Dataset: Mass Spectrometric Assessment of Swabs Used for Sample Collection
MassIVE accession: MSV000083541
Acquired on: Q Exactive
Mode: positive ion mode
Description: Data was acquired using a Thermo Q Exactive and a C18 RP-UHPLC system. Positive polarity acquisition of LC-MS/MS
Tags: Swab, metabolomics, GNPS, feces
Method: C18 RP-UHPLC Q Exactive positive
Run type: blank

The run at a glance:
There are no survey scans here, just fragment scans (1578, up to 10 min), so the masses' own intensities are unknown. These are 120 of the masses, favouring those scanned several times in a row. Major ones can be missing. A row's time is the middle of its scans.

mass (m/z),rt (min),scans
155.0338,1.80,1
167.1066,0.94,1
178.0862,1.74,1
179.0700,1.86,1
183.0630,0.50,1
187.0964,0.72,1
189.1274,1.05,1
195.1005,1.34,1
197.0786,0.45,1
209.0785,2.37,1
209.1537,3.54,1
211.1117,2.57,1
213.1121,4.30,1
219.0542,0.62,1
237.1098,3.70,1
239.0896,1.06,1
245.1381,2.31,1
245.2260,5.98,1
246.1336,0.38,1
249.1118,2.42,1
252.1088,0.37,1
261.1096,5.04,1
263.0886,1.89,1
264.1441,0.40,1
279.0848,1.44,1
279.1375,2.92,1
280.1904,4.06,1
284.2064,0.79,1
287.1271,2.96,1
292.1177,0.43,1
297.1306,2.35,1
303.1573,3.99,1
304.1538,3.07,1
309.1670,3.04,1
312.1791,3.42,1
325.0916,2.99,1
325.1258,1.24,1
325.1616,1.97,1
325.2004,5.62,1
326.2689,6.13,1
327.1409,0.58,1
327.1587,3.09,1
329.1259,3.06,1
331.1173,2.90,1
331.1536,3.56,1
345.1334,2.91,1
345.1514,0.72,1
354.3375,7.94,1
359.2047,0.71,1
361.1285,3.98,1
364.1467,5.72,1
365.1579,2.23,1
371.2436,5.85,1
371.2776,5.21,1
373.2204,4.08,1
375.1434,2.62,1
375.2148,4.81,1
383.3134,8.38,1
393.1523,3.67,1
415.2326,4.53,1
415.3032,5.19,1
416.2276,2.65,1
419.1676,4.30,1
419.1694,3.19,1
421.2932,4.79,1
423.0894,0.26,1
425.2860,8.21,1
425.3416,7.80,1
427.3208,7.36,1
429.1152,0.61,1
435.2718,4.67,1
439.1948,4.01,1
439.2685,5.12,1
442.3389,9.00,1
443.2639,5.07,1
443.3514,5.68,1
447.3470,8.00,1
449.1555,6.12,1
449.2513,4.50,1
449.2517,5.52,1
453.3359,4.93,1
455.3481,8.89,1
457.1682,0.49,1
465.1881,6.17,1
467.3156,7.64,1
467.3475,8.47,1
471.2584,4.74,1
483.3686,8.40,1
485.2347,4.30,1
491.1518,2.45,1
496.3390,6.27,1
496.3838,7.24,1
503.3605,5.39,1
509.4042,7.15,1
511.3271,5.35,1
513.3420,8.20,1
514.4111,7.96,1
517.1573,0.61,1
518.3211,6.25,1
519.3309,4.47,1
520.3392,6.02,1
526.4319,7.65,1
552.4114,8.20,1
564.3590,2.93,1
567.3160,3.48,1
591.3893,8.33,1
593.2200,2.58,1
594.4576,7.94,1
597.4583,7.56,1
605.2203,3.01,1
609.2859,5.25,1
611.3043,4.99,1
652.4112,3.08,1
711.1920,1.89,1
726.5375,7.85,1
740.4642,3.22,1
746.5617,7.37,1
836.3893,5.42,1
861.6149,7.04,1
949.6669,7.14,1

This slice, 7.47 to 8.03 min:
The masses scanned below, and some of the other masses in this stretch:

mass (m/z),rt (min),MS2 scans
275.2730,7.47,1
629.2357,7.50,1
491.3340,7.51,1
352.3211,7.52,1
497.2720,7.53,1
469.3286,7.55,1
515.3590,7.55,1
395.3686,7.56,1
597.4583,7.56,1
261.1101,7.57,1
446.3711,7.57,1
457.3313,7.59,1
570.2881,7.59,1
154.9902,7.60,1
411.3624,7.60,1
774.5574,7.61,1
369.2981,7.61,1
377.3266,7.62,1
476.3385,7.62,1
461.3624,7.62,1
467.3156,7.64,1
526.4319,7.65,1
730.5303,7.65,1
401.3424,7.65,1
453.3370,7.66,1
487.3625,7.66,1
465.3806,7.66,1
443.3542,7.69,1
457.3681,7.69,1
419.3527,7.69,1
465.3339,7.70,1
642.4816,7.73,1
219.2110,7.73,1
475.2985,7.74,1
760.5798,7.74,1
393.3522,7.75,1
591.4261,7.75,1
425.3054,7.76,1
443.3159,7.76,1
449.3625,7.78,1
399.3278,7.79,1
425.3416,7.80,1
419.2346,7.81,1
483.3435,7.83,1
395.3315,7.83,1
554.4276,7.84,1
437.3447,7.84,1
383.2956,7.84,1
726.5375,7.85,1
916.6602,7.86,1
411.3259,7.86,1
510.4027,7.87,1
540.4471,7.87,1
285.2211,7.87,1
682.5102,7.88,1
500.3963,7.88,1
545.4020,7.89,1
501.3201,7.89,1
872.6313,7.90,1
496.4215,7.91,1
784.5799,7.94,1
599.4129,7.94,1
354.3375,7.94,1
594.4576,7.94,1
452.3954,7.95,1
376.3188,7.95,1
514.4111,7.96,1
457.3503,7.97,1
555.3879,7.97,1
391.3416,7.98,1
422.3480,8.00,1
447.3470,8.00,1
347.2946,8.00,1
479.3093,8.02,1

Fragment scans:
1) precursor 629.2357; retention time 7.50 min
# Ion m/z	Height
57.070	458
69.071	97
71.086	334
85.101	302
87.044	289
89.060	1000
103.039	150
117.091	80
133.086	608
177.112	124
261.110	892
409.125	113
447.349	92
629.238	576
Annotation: Fragments with one fitting formula: 133.086 C6H13O3+, 117.091 C6H13O2+, 103.039 C4H7O3+, 89.060 C4H9O2+, 87.044 C4H7O2+, 85.101 C6H13+, 71.086 C5H11+, 57.070 C4H9+. Often a marker: 133.086 (polyethylene glycol unit), 89.060 (polyethylene glycol unit); isomers are possible. Tentative formulas, best first: C34H38NaO10+, score 0.18. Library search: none.

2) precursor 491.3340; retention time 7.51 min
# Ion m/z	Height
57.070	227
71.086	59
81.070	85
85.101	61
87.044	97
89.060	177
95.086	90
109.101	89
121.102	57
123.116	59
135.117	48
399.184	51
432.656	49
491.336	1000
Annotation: Ion formula probably C29H47O6+. A better scan would help confirm this. Confidence 0.67.
Peak assignments: 57.070 C4H9+; 71.086 C5H11+; 81.070 C6H9+; 85.101 C6H13+; 87.044 C4H7O2+; 95.086 C7H11+; 109.101 C8H13+; 121.102 C9H13+; 123.116 C9H15+; 135.117 C10H15+; 491.336 C29H47O6+ precursor

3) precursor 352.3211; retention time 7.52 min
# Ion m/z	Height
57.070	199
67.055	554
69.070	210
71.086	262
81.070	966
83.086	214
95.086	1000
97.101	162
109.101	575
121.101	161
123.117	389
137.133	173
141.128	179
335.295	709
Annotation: A weak lead: FA 22:3, C22H38O2, [M+NH4]+. Confidence 0.54.
Peak assignments: 57.070 C4H9+; 67.055 C5H7+; 69.070 C5H9+; 71.086 C5H11+; 81.070 C6H9+; 83.086 C6H11+; 95.086 C7H11+; 97.101 C7H13+; 109.101 C8H13+; 121.101 C9H13+; 123.117 C9H15+; 137.133 C10H17+; 141.128 C9H17O+; 335.295 C22H39O2+

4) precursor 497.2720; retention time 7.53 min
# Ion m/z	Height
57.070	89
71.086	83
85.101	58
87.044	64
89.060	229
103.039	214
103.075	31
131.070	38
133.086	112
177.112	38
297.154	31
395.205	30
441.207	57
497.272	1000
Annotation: Ion C24H42NaO9+, likely [M+Na]+ of C24H42O9; structure open. A better scan would help confirm this. Confidence 0.84.
Peak assignments: 57.070 C4H9+; 71.086 C5H11+; 85.101 C6H13+; 87.044 C4H7O2+; 89.060 C4H9O2+; 103.039 C4H7O3+; 103.075 C5H11O2+; 131.070 C6H11O3+; 133.086 C6H13O3+; 177.112 C8H17O4+; 297.154 C12H25O8+; 395.205 C19H32NaO7+; 497.272 C24H42NaO9+ precursor

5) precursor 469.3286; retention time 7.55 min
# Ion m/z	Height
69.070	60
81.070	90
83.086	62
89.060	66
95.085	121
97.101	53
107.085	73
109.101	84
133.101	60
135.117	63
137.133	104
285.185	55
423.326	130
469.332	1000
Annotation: Ion formula probably C30H45O4+. A better scan would help confirm this. Confidence 0.81.
Peak assignments: 69.070 C5H9+; 81.070 C6H9+; 83.086 C6H11+; 95.085 C7H11+; 97.101 C7H13+; 107.085 C8H11+; 109.101 C8H13+; 133.101 C10H13+; 135.117 C10H15+; 137.133 C10H17+; 285.185 C19H25O2+; 423.326 C29H43O2+; 469.332 C30H45O4+ precursor

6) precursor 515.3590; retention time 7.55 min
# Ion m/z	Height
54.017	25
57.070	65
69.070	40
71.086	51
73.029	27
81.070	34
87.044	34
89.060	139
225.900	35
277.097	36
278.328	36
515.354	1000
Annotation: Fragments with one fitting formula: 89.060 C4H9O2+, 87.044 C4H7O2+, 81.070 C6H9+, 73.029 C3H5O2+, 71.086 C5H11+, 69.070 C5H9+, 57.070 C4H9+. Often a marker: 89.060 (polyethylene glycol unit); isomers are possible. Tentative formulas, best first: C29H47N4O4+, score 0.16; C28H51O8+, score 0.10. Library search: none.

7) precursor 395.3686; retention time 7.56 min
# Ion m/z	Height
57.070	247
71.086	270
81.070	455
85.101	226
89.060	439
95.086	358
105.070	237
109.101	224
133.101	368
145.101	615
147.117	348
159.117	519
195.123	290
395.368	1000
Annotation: Ion C29H47+, likely [M+H-2H2O]+ of C29H50O2; structure open. Confidence 0.86. Likely class: Steroids and steroid derivatives.
Peak assignments: 57.070 C4H9+; 71.086 C5H11+; 81.070 C6H9+; 85.101 C6H13+; 95.086 C7H11+; 105.070 C8H9+; 109.101 C8H13+; 133.101 C10H13+; 145.101 C11H13+; 147.117 C11H15+; 159.117 C12H15+; 395.368 C29H47+ precursor

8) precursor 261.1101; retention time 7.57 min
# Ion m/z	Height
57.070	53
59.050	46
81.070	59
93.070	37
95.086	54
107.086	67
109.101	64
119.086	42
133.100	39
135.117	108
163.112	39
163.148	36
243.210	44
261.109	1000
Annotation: Ion formula probably C13H18NaO4+. A better scan would help confirm this. Confidence 0.69.
Peak assignments: 57.070 C4H9+; 59.050 C3H7O+; 81.070 C6H9+; 93.070 C7H9+; 95.086 C7H11+; 107.086 C8H11+; 109.101 C8H13+; 119.086 C9H11+; 133.100 C10H13+; 135.117 C10H15+; 163.112 C11H15O+; 261.109 C13H18NaO4+ precursor

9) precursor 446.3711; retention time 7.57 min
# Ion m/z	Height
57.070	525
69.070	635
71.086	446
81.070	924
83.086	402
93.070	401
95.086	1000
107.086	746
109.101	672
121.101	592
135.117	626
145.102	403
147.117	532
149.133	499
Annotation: Ion formula probably C29H49O3+. The selected precursor is its M+1 isotope peak. Confidence 0.78.

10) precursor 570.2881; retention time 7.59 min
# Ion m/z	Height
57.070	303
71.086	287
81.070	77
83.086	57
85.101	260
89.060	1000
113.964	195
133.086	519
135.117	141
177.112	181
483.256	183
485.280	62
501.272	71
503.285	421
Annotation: Fragments with one fitting formula: 135.117 C10H15+, 133.086 C6H13O3+, 89.060 C4H9O2+, 85.101 C6H13+, 83.086 C6H11+, 81.070 C6H9+, 71.086 C5H11+, 57.070 C4H9+. Often a marker: 133.086 (polyethylene glycol unit), 89.060 (polyethylene glycol unit); isomers are possible. No formula scored well. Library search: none.

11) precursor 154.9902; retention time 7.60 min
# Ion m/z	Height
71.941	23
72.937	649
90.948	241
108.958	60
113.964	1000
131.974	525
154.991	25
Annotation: Likely inorganic or metal-containing ion. Confidence 0.80.

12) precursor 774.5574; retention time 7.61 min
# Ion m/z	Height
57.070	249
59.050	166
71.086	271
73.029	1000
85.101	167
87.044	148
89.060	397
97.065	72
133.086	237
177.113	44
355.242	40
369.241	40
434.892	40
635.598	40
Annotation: Ion formula probably C38H80NO14+. Confidence 0.54.
Structure candidates for C38H76O14 [M+NH4]+, most likely first: CCCCCCCCCCCCCOCCOCCOCCOCCOCCOCCOCCOCCOCCOCCOCCOCCOC=O (in silico) 0.08; CCCCCCCCCCCCCOCCOCCOCCOCCOCCOCCOCCOCCOCCOCCOCCOCCC(=O)O 0.04; something else 0.88
Peak assignments: 57.070 C4H9+; 59.050 C3H7O+; 71.086 C5H11+; 73.029 C3H5O2+; 85.101 C6H13+; 87.044 C4H7O2+; 89.060 C4H9O2+; 97.065 C6H9O+; 133.086 C6H13O3+; 177.113 C8H17O4+; 355.242 C27H31+

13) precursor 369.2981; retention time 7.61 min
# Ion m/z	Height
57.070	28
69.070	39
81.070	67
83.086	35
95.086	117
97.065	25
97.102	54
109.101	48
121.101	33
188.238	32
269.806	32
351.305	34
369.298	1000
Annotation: Fragments with one fitting formula: 121.101 C9H13+, 109.101 C8H13+, 97.102 C7H13+, 97.065 C6H9O+, 95.086 C7H11+, 83.086 C6H11+, 81.070 C6H9+, 69.070 C5H9+, 57.070 C4H9+. Tentative formulas, best first: C22H41O4+, score 0.36. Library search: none.

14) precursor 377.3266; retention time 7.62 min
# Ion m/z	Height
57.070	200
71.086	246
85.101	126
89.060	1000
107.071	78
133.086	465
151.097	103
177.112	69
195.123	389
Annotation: [M+H]+ of C21H44O5; a weak lead is 2-[2-[2-(2-tridecoxyethoxy)ethoxy]ethoxy]ethanol, CCCCCCCCCCCCCOCCOCCOCCOCCO or something close to it. Confidence 0.58. Likely class: Organooxygen compounds.
Peak assignments: 57.070 C4H9+; 71.086 C5H11+; 85.101 C6H13+; 107.071 C4H11O3+; 151.097 C6H15O4+; 195.123 C8H19O5+

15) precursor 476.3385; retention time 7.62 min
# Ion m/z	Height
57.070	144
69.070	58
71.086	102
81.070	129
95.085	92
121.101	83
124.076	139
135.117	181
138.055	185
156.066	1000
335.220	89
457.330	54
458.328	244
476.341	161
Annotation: Losses from the precursor: H2O to 458.328. Tentative formulas, best first: C28H46NO5+, score 0.78; C25H50NO5S+, score 0.21. Assuming C28H46NO5+: assigned ions: 458.328 C28H44NO4+, 156.066 C7H10NO3+, 138.055 C7H8NO2+, 135.117 C10H15+, 124.076 C7H10NO+, 121.101 C9H13+, 95.085 C7H11+, 81.070 C6H9+, 71.086 C5H11+, 69.070 C5H9+, 57.070 C4H9+. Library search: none.

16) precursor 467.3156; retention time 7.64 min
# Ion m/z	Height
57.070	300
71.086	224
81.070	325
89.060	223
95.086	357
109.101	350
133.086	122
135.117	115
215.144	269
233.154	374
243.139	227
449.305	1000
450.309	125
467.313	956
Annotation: Losses from the precursor: H2O to 449.305. Fragments with one fitting formula: 135.117 C10H15+, 133.086 C6H13O3+, 109.101 C8H13+, 95.086 C7H11+, 89.060 C4H9O2+, 81.070 C6H9+, 71.086 C5H11+, 57.070 C4H9+. Often a marker: 89.060 (polyethylene glycol unit); isomers are possible. No formula scored well. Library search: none.

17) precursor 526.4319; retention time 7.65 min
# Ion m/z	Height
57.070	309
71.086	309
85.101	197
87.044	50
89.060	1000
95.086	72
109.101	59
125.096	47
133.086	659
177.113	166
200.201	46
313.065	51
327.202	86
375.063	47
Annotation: [M+NH4]+ of C27H56O8; a weak lead is CCCCCCCCCCCCCOCCOCCOCCOCCOCCOCCOCCO or something close to it. Confidence 0.69. Likely class: Organooxygen compounds.
Peak assignments: 57.070 C4H9+; 71.086 C5H11+; 85.101 C6H13+; 87.044 C4H7O2+; 95.086 C7H11+; 109.101 C8H13+; 125.096 C8H13O+; 200.201 C12H26NO+; 327.202 C14H31O8+

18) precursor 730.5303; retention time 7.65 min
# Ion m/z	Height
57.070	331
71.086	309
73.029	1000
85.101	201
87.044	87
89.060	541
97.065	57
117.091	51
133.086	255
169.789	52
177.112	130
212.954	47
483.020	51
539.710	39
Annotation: Ion formula probably C36H76NO13+. The call may need more than this one scan. Confidence 0.51.
Peak assignments: 57.070 C4H9+; 71.086 C5H11+; 73.029 C3H5O2+; 85.101 C6H13+; 87.044 C4H7O2+; 89.060 C4H9O2+; 97.065 C6H9O+; 117.091 C6H13O2+; 133.086 C6H13O3+; 177.112 C8H17O4+

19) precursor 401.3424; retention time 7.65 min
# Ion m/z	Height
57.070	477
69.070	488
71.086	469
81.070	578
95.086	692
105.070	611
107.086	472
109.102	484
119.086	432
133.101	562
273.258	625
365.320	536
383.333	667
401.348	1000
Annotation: Losses from the precursor: H2O to 383.333. Fragments with one fitting formula: 133.101 C10H13+, 119.086 C9H11+, 109.102 C8H13+, 107.086 C8H11+, 105.070 C8H9+, 95.086 C7H11+, 81.070 C6H9+, 71.086 C5H11+, 69.070 C5H9+, 57.070 C4H9+. No formula scored well. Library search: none.

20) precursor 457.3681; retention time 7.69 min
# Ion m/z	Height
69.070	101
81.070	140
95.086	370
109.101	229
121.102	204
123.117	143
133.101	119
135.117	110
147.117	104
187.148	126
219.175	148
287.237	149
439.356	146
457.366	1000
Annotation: Ion C30H49O3+, likely [M+H]+ of C30H48O3; structure open. Confidence 0.90.
Peak assignments: 69.070 C5H9+; 81.070 C6H9+; 95.086 C7H11+; 109.101 C8H13+; 121.102 C9H13+; 123.117 C9H15+; 133.101 C10H13+; 135.117 C10H15+; 147.117 C11H15+; 187.148 C14H19+; 219.175 C15H23O+; 287.237 C20H31O+; 439.356 C30H47O2+; 457.366 C30H49O3+ precursor

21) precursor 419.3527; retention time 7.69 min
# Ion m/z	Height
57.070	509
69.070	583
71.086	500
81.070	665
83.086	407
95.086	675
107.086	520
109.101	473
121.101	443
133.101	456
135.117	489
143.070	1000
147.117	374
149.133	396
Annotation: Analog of Cholestan-3-One (CC(C)CCCC(C)C1CCC2C3CCC4CC(=O)CCC4(C)C3CCC12C); mass difference +31.9898, +O2. That gives C27H46O3 ([M+H]+). Probably two more oxygens; the site is not known. Treat the relationship as a lead only.
Peak assignments: 57.070 C4H9+; 69.070 C5H9+; 71.086 C5H11+; 81.070 C6H9+; 83.086 C6H11+; 95.086 C7H11+; 107.086 C8H11+; 109.101 C8H13+; 121.101 C9H13+; 133.101 C10H13+; 135.117 C10H15+; 147.117 C11H15+; 149.133 C11H17+

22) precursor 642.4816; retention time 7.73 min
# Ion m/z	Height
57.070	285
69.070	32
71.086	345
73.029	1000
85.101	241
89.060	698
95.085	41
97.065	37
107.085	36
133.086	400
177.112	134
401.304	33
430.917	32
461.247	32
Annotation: Ion C32H68NO11+, likely [M+NH4]+ of C32H64O11; structure open. Confidence 0.97.
Structure candidates for C32H64O11 [M+NH4]+, most likely first: CCCCCCCCCCCCCOCCOCCOCCOCCOCCOCCOCCOCCOCCOC=O (in silico) 0.05; CCCCCCCCCCCCCC(=O)OCCOCCOCCOCCOCCOCCOCCOCCOCCO 0.04; CCCCCCCCCCCCOCCOCCOCCOCCOCCOCCOCCOCCOCCOC(C)=O 0.04; something else 0.87
Peak assignments: 57.070 C4H9+; 71.086 C5H11+; 73.029 C3H5O2+; 85.101 C6H13+; 89.060 C4H9O2+; 95.085 C7H11+; 133.086 C6H13O3+; 177.112 C8H17O4+

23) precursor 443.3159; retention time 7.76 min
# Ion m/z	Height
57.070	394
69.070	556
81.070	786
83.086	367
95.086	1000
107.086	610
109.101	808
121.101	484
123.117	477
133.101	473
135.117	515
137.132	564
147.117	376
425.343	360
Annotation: The ion is C28H43O4+. Confidence 0.96.
Structure candidates for C28H42O4 [M+H]+, most likely first: CC(=O)OC1CC2C3(C)CCCC(C)(C)C3CCC2(C)C2CCC3=C(C(=O)OC3C)C12C (in silico) 0.11; something else 0.89
Peak assignments: 57.070 C4H9+; 69.070 C5H9+; 81.070 C6H9+; 83.086 C6H11+; 95.086 C7H11+; 107.086 C8H11+; 109.101 C8H13+; 121.101 C9H13+; 123.117 C9H15+; 133.101 C10H13+; 135.117 C10H15+; 137.132 C10H17+; 147.117 C11H15+

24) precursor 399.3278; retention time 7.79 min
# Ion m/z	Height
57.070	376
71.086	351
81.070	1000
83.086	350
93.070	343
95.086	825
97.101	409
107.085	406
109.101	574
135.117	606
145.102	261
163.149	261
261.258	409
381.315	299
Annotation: The ion is C27H43O2+. Confidence 0.98.
Peak assignments: 57.070 C4H9+; 71.086 C5H11+; 81.070 C6H9+; 83.086 C6H11+; 93.070 C7H9+; 95.086 C7H11+; 97.101 C7H13+; 107.085 C8H11+; 109.101 C8H13+; 135.117 C10H15+; 145.102 C11H13+; 163.149 C12H19+; 261.258 C19H33+; 381.315 C27H41O+

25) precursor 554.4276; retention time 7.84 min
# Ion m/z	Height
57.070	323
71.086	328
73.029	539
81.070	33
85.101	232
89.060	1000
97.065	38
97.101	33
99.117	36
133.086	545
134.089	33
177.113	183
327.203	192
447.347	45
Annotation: Ion C28H60NO9+, likely [M+NH4]+ of C28H56O9; structure open. Confidence 0.97.
Structure candidates for C28H56O9 [M+NH4]+, most likely first: CCCCCCCCCCCCCC(=O)OCCOCCOCCOCCOCCOCCOCCO 0.25; something else 0.75
Peak assignments: 57.070 C4H9+; 71.086 C5H11+; 73.029 C3H5O2+; 85.101 C6H13+; 89.060 C4H9O2+; 133.086 C6H13O3+; 177.113 C8H17O4+; 327.203 C14H31O8+

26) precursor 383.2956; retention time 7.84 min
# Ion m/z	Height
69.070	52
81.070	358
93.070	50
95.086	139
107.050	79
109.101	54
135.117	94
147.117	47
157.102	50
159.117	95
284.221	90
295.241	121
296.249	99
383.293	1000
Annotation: Ion formula probably C26H39O2+. Confidence 0.69.
Structure candidates for C26H38O2 [M+H]+, most likely first: Quingestrone, CC(=O)C1CCC2C3CC=C4C=C(OC5CCCC5)CCC4(C)C3CCC12C 0.24; something else 0.76
Peak assignments: 69.070 C5H9+; 81.070 C6H9+; 93.070 C7H9+; 95.086 C7H11+; 107.050 C7H7O+; 109.101 C8H13+; 135.117 C10H15+; 147.117 C11H15+; 157.102 C12H13+; 159.117 C12H15+; 295.241 C22H31+; 296.249 C22H32+•; 383.293 C26H39O2+ precursor

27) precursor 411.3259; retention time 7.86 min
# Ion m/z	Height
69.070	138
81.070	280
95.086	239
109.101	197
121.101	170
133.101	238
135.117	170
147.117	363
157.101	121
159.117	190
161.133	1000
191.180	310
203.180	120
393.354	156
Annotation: Ion formula probably C28H43O2+. Confidence 0.50.
Peak assignments: 69.070 C5H9+; 81.070 C6H9+; 95.086 C7H11+; 109.101 C8H13+; 121.101 C9H13+; 133.101 C10H13+; 135.117 C10H15+; 147.117 C11H15+; 157.101 C12H13+; 159.117 C12H15+; 161.133 C12H17+; 191.180 C14H23+; 203.180 C15H23+

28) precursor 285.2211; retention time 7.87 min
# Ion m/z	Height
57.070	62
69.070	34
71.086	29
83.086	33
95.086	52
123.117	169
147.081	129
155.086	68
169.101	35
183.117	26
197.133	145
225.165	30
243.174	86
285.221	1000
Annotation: Ion C20H29O+, likely [M+H]+ of C20H28O; structure open. Confidence 0.80. Likely class: Prenol lipids.
Structure candidates for C20H28O [M+H]+, most likely first: 7-Dehydroabietanone, CC(C)c1ccc2c(c1)C(=O)CC1C(C)(C)CCCC21C 0.49; something else 0.51
Peak assignments: 57.070 C4H9+; 69.070 C5H9+; 71.086 C5H11+; 83.086 C6H11+; 95.086 C7H11+; 123.117 C9H15+; 147.081 C10H11O+; 155.086 C12H11+; 169.101 C13H13+; 183.117 C14H15+; 197.133 C15H17+; 225.165 C17H21+; 243.174 C17H23O+; 285.221 C20H29O+ precursor

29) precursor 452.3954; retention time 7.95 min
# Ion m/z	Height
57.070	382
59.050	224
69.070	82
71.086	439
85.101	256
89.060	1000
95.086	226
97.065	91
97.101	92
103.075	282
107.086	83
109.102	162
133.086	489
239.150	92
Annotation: Ion C24H54NO6+, likely [M+NH4]+ of C24H50O6; structure open. Confidence 0.91. Likely class: Organooxygen compounds.
Structure candidates for C24H50O6 [M+NH4]+, most likely first: CCCCCCCCCCCCCCOCCOCCOCCOCCOCCO 0.54; something else 0.46
Peak assignments: 57.070 C4H9+; 59.050 C3H7O+; 69.070 C5H9+; 71.086 C5H11+; 85.101 C6H13+; 95.086 C7H11+; 97.065 C6H9O+; 97.101 C7H13+; 103.075 C5H11O2+; 107.086 C8H11+; 109.102 C8H13+

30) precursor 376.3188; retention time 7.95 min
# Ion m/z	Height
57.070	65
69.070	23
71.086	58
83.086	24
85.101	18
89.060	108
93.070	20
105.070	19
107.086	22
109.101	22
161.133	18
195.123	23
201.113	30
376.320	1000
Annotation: The ion is C22H43NNaO2+. This ion alone may not settle the call. Confidence 0.97.
Peak assignments: 57.070 C4H9+; 69.070 C5H9+; 71.086 C5H11+; 83.086 C6H11+; 85.101 C6H13+; 93.070 C7H9+; 105.070 C8H9+; 107.086 C8H11+; 109.101 C8H13+; 161.133 C12H17+; 376.320 C22H43NNaO2+ precursor

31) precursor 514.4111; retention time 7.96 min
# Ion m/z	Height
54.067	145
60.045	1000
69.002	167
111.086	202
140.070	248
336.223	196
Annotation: Ion formula probably C29H56NO6+. A better scan would help confirm this. Confidence 0.83.
Peak assignments: 60.045 C2H6NO+; 140.070 C7H10NO2+

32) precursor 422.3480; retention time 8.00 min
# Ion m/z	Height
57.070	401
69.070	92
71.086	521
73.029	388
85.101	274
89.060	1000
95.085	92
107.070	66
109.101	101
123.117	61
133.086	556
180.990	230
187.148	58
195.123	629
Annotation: Ion C22H48NO6+, likely [M+NH4]+ of C22H44O6; structure open. Confidence 0.90. Likely class: Carboxylic acids and derivatives.
Structure candidates for C22H44O6 [M+NH4]+, most likely first: CCCCCCCCCCCCCOCCOCCOCCOCCOC=O (in silico) 0.20; something else 0.80
Peak assignments: 57.070 C4H9+; 69.070 C5H9+; 71.086 C5H11+; 73.029 C3H5O2+; 85.101 C6H13+; 95.085 C7H11+; 107.070 C4H11O3+; 109.101 C8H13+; 123.117 C9H15+; 187.148 C14H19+; 195.123 C8H19O5+

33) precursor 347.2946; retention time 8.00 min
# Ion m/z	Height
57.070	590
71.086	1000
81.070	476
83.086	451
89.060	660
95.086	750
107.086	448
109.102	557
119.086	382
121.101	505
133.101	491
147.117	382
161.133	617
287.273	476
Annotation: The ion is C23H39O2+. Confidence 0.99.
Peak assignments: 57.070 C4H9+; 71.086 C5H11+; 81.070 C6H9+; 83.086 C6H11+; 95.086 C7H11+; 107.086 C8H11+; 109.102 C8H13+; 119.086 C9H11+; 121.101 C9H13+; 133.101 C10H13+; 147.117 C11H15+; 161.133 C12H17+; 287.273 C21H35+

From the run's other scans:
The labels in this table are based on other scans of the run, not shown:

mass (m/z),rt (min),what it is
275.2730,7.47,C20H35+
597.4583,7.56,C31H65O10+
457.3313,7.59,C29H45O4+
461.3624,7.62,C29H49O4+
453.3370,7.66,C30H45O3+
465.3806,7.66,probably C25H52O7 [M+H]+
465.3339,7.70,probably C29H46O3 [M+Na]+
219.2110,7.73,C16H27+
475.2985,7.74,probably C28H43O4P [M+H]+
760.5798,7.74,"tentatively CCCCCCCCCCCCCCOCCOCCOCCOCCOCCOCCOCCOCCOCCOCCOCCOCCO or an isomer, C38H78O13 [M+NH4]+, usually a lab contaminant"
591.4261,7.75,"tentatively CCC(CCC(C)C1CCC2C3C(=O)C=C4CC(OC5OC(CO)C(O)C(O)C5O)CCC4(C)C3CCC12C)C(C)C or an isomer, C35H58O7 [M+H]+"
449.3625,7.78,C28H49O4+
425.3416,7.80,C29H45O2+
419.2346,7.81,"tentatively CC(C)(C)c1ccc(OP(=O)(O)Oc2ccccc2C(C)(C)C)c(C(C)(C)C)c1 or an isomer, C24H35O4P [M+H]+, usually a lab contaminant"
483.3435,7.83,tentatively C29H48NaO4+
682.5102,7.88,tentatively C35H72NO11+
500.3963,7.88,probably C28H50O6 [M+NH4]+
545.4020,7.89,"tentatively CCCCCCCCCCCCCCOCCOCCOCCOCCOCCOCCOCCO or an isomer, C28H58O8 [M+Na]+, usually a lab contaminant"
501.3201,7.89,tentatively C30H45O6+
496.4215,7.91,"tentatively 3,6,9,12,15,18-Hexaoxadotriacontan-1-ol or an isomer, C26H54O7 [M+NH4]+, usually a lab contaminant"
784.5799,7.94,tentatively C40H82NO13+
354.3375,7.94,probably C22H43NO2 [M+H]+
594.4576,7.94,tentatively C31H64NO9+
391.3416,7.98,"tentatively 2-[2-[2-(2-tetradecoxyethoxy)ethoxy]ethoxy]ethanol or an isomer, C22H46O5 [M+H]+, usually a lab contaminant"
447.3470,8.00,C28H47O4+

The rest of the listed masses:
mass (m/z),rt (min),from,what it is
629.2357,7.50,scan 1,unknown
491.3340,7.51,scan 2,tentatively C29H47O6+
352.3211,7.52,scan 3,"tentatively FA 22:3, C22H38O2 [M+NH4]+"
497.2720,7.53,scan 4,probably C24H42O9 [M+Na]+
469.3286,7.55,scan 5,tentatively C30H45O4+
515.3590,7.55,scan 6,unknown
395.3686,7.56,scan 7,probably C29H50O2 [M+H-2H2O]+
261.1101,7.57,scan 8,tentatively C13H18NaO4+
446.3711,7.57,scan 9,perhaps an isotope peak of C29H49O3+
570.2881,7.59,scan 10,unknown
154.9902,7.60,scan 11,probably an inorganic or metal-containing ion
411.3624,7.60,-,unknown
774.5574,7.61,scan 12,tentatively C38H80NO14+
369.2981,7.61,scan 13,unknown
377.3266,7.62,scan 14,"tentatively 2-[2-[2-(2-tridecoxyethoxy)ethoxy]ethoxy]ethanol or an isomer, C21H44O5 [M+H]+, usually a lab contaminant"
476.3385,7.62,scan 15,unknown
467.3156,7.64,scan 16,unknown
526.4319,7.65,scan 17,"tentatively CCCCCCCCCCCCCOCCOCCOCCOCCOCCOCCOCCO or an isomer, C27H56O8 [M+NH4]+, usually a lab contaminant"
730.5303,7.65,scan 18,tentatively C36H76NO13+
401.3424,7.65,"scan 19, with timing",probably [M+H-H2O]+ of the molecule that gives 419.3527 (C27H46O3)
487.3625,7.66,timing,probably [M+Na]+ of the molecule that gives 465.3806 (C25H52O7)
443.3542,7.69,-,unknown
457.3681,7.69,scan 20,probably C30H48O3 [M+H]+
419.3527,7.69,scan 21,probably C27H46O3 [M+H]+
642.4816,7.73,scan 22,probably C32H64O11 [M+NH4]+
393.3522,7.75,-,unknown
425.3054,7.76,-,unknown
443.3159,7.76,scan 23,C28H43O4+
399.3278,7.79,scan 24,C27H43O2+
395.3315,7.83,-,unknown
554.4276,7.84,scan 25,probably C28H56O9 [M+NH4]+
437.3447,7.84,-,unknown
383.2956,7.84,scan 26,tentatively C26H39O2+
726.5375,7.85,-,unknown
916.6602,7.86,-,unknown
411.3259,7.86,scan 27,tentatively C28H43O2+
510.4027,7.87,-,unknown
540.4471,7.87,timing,"probably [M+NH4]+ of the molecule that gives 545.4020 (tentatively CCCCCCCCCCCCCCOCCOCCOCCOCCOCCOCCOCCO or an isomer), usually a lab contaminant"
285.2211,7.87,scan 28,probably C20H28O [M+H]+
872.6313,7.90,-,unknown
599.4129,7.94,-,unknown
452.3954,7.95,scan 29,probably C24H50O6 [M+NH4]+
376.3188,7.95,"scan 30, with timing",probably [M+Na]+ of the molecule that gives 354.3375 (C22H43NO2)
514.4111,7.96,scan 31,tentatively C29H56NO6+
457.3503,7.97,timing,probably [M+Na]+ of the molecule that gives 452.3954 (C24H50O6)
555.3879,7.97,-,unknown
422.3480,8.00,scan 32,probably C22H44O6 [M+NH4]+
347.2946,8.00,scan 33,C23H39O2+
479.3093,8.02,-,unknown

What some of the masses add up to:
- At 7.66 min, 2 masses probably come from one molecule, C25H52O7: 465.3806 [M+H]+ and 487.3625 [M+Na]+.
- At 7.69 min, 2 masses probably come from one molecule, C27H46O3: 419.3527 [M+H]+ and 401.3424 [M+H-H2O]+.
- At 7.89 min, 2 masses probably come from one molecule, tentatively CCCCCCCCCCCCCCOCCOCCOCCOCCOCCOCCOCCO or an isomer (C28H58O8), usually a lab contaminant: 545.4020 [M+Na]+ and 540.4471 [M+NH4]+.
- At 7.94 min, 2 masses probably come from one molecule, C22H43NO2: 354.3375 [M+H]+ and 376.3188 [M+Na]+.
- At 7.95 min, 2 masses probably come from one molecule, C24H50O6: 452.3954 [M+NH4]+ and 457.3503 [M+Na]+.